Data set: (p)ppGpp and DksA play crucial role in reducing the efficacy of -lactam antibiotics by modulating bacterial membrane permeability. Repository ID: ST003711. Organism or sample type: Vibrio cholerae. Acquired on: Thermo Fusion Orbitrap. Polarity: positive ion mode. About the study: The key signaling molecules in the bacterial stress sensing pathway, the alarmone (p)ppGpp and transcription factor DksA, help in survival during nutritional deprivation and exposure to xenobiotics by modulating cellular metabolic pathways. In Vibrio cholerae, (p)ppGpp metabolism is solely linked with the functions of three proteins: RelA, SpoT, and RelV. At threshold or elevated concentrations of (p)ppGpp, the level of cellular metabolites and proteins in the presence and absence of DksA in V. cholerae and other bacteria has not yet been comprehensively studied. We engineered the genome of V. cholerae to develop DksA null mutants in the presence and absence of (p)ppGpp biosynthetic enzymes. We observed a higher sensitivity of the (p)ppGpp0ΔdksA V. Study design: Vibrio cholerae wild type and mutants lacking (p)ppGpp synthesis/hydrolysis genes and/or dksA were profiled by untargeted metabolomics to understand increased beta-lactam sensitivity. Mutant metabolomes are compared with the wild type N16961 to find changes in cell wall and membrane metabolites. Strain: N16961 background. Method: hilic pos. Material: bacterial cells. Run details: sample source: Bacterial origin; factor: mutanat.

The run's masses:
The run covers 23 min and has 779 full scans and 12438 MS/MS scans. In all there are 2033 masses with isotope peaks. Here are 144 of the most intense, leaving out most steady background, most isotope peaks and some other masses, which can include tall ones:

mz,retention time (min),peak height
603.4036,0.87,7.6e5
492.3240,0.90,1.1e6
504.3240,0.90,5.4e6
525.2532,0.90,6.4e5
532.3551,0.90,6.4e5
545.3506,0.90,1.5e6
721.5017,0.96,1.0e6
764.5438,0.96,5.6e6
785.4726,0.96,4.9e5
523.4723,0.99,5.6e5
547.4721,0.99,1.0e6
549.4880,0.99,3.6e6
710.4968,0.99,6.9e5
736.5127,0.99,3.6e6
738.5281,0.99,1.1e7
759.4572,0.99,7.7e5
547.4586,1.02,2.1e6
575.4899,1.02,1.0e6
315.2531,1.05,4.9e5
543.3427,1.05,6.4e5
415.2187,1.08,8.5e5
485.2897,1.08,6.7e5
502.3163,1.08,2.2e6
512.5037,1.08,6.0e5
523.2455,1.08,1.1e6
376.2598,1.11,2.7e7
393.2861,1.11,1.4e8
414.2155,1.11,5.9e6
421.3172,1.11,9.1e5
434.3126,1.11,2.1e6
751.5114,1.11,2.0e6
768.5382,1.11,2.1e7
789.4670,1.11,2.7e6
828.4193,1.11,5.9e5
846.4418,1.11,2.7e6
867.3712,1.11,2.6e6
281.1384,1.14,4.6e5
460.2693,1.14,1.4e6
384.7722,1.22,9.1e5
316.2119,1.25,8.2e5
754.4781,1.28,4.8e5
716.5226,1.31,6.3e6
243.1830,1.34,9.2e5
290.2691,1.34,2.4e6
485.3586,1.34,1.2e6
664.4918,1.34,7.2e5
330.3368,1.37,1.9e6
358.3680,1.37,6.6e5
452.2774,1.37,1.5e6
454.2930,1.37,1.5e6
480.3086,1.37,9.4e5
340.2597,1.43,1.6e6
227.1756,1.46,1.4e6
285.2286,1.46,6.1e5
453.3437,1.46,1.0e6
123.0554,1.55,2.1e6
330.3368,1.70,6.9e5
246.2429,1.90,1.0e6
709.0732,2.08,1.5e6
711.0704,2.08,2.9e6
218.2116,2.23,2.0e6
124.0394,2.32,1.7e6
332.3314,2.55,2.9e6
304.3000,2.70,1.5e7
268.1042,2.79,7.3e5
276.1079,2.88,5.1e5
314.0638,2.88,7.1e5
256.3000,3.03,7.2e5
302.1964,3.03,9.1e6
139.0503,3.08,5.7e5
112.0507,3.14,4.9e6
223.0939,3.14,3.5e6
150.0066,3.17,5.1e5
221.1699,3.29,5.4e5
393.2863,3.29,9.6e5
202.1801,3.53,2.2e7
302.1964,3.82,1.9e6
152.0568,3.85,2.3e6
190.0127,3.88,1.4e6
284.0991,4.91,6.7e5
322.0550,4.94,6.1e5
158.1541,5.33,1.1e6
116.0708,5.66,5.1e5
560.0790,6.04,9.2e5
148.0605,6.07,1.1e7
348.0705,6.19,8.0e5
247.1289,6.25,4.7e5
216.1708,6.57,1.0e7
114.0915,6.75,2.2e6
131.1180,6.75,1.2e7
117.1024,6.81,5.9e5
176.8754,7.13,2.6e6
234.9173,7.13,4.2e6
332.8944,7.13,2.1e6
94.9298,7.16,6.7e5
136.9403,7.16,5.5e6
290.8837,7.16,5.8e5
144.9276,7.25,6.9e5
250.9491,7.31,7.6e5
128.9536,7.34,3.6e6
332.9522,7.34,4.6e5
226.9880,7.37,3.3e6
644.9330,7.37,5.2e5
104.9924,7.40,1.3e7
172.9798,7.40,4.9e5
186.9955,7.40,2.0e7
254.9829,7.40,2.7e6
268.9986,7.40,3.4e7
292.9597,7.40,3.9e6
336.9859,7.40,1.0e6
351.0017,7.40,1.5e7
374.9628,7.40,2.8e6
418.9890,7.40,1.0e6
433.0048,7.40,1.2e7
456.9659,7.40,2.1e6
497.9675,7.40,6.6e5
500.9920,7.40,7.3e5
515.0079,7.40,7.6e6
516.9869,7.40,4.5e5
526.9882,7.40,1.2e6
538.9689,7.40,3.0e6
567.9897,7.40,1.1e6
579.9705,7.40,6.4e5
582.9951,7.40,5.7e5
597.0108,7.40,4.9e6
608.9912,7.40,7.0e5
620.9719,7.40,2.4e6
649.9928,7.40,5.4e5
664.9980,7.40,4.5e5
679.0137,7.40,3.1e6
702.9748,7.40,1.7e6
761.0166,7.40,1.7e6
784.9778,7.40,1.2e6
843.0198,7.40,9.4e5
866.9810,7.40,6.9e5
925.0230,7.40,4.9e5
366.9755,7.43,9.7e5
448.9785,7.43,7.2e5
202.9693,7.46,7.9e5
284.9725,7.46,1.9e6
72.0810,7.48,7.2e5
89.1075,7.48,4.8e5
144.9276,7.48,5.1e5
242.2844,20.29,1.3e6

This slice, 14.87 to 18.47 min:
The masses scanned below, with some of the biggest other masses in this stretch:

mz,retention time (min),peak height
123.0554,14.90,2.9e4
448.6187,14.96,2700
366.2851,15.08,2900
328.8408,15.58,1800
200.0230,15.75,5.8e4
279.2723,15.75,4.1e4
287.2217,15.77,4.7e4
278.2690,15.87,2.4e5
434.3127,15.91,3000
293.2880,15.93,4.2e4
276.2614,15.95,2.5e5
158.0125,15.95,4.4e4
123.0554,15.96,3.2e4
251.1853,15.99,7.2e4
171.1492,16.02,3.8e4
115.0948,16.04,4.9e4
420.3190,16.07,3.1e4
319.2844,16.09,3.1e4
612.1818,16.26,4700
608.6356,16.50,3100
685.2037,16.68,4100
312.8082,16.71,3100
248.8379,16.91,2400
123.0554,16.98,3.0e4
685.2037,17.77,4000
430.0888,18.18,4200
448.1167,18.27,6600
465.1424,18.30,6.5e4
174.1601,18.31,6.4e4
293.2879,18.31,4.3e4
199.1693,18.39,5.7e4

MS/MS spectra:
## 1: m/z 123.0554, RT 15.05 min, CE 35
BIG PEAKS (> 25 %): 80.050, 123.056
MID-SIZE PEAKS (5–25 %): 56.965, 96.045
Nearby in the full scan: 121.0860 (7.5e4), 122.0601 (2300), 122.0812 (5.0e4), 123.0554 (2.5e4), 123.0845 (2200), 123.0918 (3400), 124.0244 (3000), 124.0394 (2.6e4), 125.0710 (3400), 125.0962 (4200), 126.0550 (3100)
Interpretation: Likely formula C6H6N2O ([M+H]+, ion C6H7N2O+).
Structure candidates for C6H6N2O [M+H]+, most likely first: 0.49 Nicotinamide, NC(=O)c1cccnc1; 0.16 Isonicotinamide, NC(=O)c1ccncc1; 0.03 4H-pyrrolo[1,2-e][1,2,5]oxadiazine, C1=NOc2cccn2C1; 0.32 other
Fragment ions: m/z 80.050 C5H6N+ loss of HNCO; m/z 96.045 C5H6NO+ loss of HCN; m/z 123.056 precursor

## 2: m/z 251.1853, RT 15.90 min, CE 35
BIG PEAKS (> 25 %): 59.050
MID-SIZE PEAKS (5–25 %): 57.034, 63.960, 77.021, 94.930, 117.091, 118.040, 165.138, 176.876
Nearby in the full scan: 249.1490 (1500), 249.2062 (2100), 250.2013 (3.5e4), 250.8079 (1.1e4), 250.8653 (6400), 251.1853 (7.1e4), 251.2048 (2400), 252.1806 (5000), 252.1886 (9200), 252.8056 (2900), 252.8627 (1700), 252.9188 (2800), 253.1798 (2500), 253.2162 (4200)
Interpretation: Tentatively Tetrapropylene glycol, CC(O)COC(C)COC(C)COC(C)CO (C12H26O5, [M+H]+). Class: Organooxygen compounds.
Structure candidates for C12H26O5 [M+H]+, most likely first: 0.52 Tetrapropylene glycol, CC(O)COC(C)COC(C)COC(C)CO; 0.06 CC(O)COC(C)COCC(C)OCC(C)O; 0.05 1-[2-[2-(2-hydroxypropoxy)propoxy]propoxy]propan-2-ol, CC(O)COCC(C)OCC(C)OCC(C)O; 0.05 CC(O)COCC(C)OC(C)COCC(C)O; 0.05 3-[3-[3-(3-hydroxypropoxy)propoxy]propoxy]propan-1-ol, OCCCOCCCOCCCOCCCO; 0.27 other
Fragment ions: m/z 57.034 C3H5O+; m/z 59.050 C3H7O+; m/z 117.091 C6H13O2+

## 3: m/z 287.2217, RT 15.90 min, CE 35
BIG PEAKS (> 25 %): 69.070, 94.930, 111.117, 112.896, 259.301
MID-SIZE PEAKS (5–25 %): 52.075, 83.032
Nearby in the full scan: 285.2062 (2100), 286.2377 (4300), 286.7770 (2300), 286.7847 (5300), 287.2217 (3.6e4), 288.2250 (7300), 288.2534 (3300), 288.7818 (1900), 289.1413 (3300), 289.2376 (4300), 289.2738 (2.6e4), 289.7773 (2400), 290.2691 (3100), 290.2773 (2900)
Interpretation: [M+H]+ of C16H30O4, probably 2,2,4-Trimethyl-1,3-pentadienol diisobutyrate, CC(C)C(=O)OCC(C)(C)C(OC(=O)C(C)C)C(C)C. Much of the strong signal is not assigned to this ion.

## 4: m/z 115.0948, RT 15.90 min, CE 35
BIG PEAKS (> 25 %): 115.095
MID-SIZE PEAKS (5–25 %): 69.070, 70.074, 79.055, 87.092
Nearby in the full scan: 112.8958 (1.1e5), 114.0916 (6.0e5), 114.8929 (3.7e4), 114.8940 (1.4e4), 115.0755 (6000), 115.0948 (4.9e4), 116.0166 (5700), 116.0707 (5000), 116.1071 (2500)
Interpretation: Ion formula C6H12NO+; adduct and structure open. What was isolated is the M+1 isotope of that ion. The spectrum may be mixed.

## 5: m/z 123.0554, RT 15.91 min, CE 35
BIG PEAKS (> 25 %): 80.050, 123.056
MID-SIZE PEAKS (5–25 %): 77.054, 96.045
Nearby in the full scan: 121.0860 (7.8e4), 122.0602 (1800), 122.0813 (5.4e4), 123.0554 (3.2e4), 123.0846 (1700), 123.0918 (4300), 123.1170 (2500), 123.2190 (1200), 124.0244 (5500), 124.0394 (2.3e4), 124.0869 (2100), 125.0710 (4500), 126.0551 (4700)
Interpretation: Likely formula C6H6N2O ([M+H]+, ion C6H7N2O+).
Structure candidates for C6H6N2O [M+H]+, most likely first: 0.49 Nicotinamide, NC(=O)c1cccnc1; 0.20 Isonicotinamide, NC(=O)c1ccncc1; 0.31 other
Fragment ions: m/z 80.050 C5H6N+ loss of HNCO; m/z 96.045 C5H6NO+ loss of HCN; m/z 123.056 precursor

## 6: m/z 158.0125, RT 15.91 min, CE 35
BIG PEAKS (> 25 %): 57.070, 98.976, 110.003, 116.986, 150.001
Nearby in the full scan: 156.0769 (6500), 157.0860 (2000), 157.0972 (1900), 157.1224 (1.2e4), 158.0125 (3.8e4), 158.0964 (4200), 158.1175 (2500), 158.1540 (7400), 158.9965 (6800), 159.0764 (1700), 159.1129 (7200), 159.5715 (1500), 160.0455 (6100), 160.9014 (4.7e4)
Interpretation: Reads as inorganic or metal-containing ion. This scan alone may not settle the call.

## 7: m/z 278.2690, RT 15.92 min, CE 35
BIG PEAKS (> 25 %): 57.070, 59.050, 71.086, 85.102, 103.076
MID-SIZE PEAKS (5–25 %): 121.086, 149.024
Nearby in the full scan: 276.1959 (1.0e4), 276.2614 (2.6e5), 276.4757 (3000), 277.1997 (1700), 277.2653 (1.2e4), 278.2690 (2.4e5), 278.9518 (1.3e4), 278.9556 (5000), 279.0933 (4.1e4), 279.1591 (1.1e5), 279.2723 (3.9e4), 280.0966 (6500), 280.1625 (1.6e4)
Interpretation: Tentatively 1-[2-(2-methoxyethoxy)ethoxy]decane, CCCCCCCCCCOCCOCCOC or a related isomer (C15H32O3, [M+NH4]+). Class: Organooxygen compounds.
Fragment ions: m/z 57.070 C4H9+; m/z 59.050 C3H7O+; m/z 71.086 C5H11+; m/z 85.102 C6H13+; m/z 103.076 C5H11O2+; m/z 121.086 C5H13O3+

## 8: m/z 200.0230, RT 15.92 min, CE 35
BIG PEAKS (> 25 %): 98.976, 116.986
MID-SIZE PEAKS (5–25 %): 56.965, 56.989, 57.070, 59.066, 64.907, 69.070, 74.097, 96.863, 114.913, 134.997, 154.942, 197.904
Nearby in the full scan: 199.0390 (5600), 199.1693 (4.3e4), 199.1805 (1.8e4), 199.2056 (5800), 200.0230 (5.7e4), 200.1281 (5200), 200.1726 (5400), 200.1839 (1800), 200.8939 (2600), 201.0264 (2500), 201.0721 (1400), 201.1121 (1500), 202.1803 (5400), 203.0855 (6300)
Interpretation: Reads as inorganic or metal-containing ion.

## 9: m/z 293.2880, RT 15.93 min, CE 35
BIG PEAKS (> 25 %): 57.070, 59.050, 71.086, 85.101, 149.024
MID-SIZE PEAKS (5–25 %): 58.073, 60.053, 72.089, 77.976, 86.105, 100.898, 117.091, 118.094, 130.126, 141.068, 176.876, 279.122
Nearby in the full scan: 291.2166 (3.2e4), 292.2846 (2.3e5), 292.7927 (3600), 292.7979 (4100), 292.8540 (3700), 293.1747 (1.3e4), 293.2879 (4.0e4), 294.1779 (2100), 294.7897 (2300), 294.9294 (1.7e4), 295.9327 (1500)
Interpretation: Likely formula C16H34O3 ([M+NH4]+, ion C16H38NO3+). What was isolated is the M+1 isotope of that ion.

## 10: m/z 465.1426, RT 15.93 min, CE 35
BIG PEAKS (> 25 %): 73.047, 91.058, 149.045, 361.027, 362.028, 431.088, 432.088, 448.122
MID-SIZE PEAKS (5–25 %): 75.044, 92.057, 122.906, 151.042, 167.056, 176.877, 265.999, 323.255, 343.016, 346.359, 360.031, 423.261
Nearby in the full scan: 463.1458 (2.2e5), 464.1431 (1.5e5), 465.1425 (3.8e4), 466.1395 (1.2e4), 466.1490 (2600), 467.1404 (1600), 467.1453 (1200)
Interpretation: Reads as metal adduct ion.

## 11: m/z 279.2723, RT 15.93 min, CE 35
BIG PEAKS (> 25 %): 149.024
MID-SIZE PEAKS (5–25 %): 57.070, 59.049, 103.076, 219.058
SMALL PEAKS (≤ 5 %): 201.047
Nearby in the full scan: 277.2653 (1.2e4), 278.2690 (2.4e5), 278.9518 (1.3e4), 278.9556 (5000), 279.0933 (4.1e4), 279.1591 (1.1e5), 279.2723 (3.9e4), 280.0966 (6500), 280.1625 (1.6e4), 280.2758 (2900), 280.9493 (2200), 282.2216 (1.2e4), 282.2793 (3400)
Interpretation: Ion formula C15H36NO3+; adduct and structure open. What was isolated is the M+1 isotope of that ion. The spectrum may be mixed.

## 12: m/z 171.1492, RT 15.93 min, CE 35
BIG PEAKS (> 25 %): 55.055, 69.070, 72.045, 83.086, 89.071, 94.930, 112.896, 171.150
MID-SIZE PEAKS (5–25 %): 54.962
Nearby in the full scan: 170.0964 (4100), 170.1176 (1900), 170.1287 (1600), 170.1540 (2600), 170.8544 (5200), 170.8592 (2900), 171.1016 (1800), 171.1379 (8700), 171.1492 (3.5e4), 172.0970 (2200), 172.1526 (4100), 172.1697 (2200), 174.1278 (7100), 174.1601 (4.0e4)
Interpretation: Tentatively 3-Cyclohexyl-1,1-dimethylurea, CN(C)C(=O)NC1CCCCC1 (C9H18N2O, [M+H]+).
Structure candidates for C9H18N2O [M+H]+, most likely first: 0.60 3-Cyclohexyl-1,1-dimethylurea, CN(C)C(=O)NC1CCCCC1; 0.05 N,N,4,4,6-pentamethyl-5,6-dihydro-1,3-oxazin-2-amine, CC1CC(C)(C)N=C(N(C)C)O1; 0.35 other
Fragment ions: m/z 55.055 C4H7+; m/z 69.070 C5H9+; m/z 72.045 C3H6NO+ loss of C6H13N; m/z 83.086 C6H11+ loss of C3H8N2O; m/z 89.071 C3H9N2O+ loss of C6H10; m/z 171.150 precursor

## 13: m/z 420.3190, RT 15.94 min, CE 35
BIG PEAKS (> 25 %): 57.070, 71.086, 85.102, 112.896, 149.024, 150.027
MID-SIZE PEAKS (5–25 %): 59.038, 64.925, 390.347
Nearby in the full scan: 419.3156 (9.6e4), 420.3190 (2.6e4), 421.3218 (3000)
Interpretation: Tentatively Diisononyl phthalate, CC(C)CCCCCCOC(=O)c1ccccc1C(=O)OCCCCCCC(C)C or a related isomer (C26H42O4, [M+H]+). Class: Benzene and substituted derivatives. What was isolated is the M+1 isotope of that ion.

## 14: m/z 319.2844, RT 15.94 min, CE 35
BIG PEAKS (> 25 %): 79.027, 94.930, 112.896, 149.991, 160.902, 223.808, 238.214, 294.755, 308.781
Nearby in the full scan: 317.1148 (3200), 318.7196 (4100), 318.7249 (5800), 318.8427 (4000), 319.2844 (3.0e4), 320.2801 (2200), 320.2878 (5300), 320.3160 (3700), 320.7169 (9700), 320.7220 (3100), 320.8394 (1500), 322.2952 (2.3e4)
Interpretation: Ion formula probably C18H39O4+. This ion alone may not settle the call. Much of the strong signal is not assigned to this ion.

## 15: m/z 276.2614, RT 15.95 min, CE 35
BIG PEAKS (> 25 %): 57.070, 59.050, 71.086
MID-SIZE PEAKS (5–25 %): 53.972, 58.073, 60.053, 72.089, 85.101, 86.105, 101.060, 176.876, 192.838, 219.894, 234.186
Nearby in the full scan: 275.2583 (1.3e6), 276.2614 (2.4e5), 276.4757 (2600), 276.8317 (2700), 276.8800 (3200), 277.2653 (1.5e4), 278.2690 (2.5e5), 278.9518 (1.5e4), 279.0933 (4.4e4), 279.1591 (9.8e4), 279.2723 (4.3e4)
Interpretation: Likely formula C16H34O3 ([M+H]+, ion C16H35O3+). What was isolated is the M+1 isotope of that ion.

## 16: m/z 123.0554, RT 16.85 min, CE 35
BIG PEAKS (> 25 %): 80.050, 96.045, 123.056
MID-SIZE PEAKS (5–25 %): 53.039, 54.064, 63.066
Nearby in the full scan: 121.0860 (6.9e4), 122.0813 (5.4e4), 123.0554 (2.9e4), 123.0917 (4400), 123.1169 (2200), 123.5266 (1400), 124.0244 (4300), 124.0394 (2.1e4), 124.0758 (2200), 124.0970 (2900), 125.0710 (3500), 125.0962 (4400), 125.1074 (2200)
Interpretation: Likely formula C6H6N2O ([M+H]+, ion C6H7N2O+).
Structure candidates for C6H6N2O [M+H]+, most likely first: 0.49 Nicotinamide, NC(=O)c1cccnc1; 0.26 Isonicotinamide, NC(=O)c1ccncc1; 0.25 other
Fragment ions: m/z 53.039 C4H5+ loss of C2H2N2O; m/z 80.050 C5H6N+ loss of HNCO; m/z 96.045 C5H6NO+ loss of HCN; m/z 123.056 precursor

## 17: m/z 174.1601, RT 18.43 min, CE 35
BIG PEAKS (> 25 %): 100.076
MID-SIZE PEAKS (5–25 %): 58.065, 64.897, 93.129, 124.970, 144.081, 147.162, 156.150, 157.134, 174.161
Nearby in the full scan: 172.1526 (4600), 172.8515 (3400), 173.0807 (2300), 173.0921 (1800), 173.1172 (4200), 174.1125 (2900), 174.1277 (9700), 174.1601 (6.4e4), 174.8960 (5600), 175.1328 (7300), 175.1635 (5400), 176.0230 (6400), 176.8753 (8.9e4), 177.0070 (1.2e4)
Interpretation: Tentatively N-[3-(3-aminopropylamino)propyl]acetamide, CC(=O)NCCCNCCCN (C8H19N3O, [M+H]+). Class: Carboxylic acids and derivatives.
Structure candidates for C8H19N3O [M+H]+, most likely first: 0.50 N-[3-(3-aminopropylamino)propyl]acetamide, CC(=O)NCCCNCCCN; 0.50 other
Fragment ions: m/z 58.065 C3H8N+; m/z 100.076 C5H10NO+ loss of C3H10N2; m/z 156.150 C8H18N3+ loss of H2O; m/z 157.134 C8H17N2O+ loss of NH3; m/z 174.161 precursor

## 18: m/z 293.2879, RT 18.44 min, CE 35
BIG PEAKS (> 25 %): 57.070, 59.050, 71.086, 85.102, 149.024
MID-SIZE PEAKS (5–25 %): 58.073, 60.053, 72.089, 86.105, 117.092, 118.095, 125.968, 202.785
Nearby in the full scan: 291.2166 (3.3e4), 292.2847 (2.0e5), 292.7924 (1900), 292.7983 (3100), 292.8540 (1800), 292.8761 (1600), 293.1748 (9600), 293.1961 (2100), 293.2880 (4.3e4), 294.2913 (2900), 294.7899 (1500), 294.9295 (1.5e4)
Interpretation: Likely formula C16H34O3 ([M+NH4]+, ion C16H38NO3+). What was isolated is the M+1 isotope of that ion.

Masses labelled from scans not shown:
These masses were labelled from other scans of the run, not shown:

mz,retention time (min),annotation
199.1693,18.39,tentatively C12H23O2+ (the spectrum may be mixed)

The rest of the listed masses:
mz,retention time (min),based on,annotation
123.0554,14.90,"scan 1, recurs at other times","probably C6H6N2O [M+H]+ (perhaps background, or a peak's tail)"
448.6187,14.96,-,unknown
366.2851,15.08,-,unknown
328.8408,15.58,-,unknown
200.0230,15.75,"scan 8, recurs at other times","probably an inorganic or metal-containing ion (perhaps background, or a peak's tail)"
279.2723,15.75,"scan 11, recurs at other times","perhaps an isotope peak of C15H36NO3+ (perhaps background, or a peak's tail)"
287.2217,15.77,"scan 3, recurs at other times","likely 2,2,4-Trimethyl-1,3-pentadienol diisobutyrate, C16H30O4 [M+H]+ (the spectrum may be mixed), usually a lab contaminant (perhaps background, or a peak's tail)"
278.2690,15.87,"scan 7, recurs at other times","tentatively 1-[2-(2-methoxyethoxy)ethoxy]decane or an isomer, C15H32O3 [M+NH4]+, usually a lab contaminant (perhaps background, or a peak's tail)"
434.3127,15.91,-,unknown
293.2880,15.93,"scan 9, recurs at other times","perhaps an isotope peak of C16H38NO3+ (perhaps background, or a peak's tail)"
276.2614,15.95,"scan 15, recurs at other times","perhaps an isotope peak of C16H35O3+ (perhaps background, or a peak's tail)"
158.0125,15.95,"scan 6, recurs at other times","probably an inorganic or metal-containing ion (perhaps background, or a peak's tail)"
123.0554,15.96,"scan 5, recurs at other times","probably C6H6N2O [M+H]+ (perhaps background, or a peak's tail)"
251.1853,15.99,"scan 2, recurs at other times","tentatively Tetrapropylene glycol, C12H26O5 [M+H]+, usually a lab contaminant (perhaps background, or a peak's tail)"
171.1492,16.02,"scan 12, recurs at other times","tentatively 3-Cyclohexyl-1,1-dimethylurea, C9H18N2O [M+H]+ (perhaps background, or a peak's tail)"
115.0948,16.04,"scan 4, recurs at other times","perhaps an isotope peak of C6H12NO+ (perhaps background, or a peak's tail)"
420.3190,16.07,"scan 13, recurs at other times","perhaps an isotope peak of C26H43O4+ (perhaps background, or a peak's tail)"
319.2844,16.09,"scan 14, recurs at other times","tentatively C18H39O4+ (the spectrum may be mixed) (perhaps background, or a peak's tail)"
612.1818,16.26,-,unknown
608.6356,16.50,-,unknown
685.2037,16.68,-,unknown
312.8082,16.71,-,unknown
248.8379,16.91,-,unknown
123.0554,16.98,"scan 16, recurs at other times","probably C6H6N2O [M+H]+ (perhaps background, or a peak's tail)"
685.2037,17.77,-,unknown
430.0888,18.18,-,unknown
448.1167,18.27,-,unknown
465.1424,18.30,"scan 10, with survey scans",probably an isotope peak of 462.1469
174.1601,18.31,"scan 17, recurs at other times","tentatively N-[3-(3-aminopropylamino)propyl]acetamide, C8H19N3O [M+H]+ (perhaps background, or a peak's tail)"
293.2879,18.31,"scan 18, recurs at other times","perhaps an isotope peak of C16H38NO3+ (perhaps background, or a peak's tail)"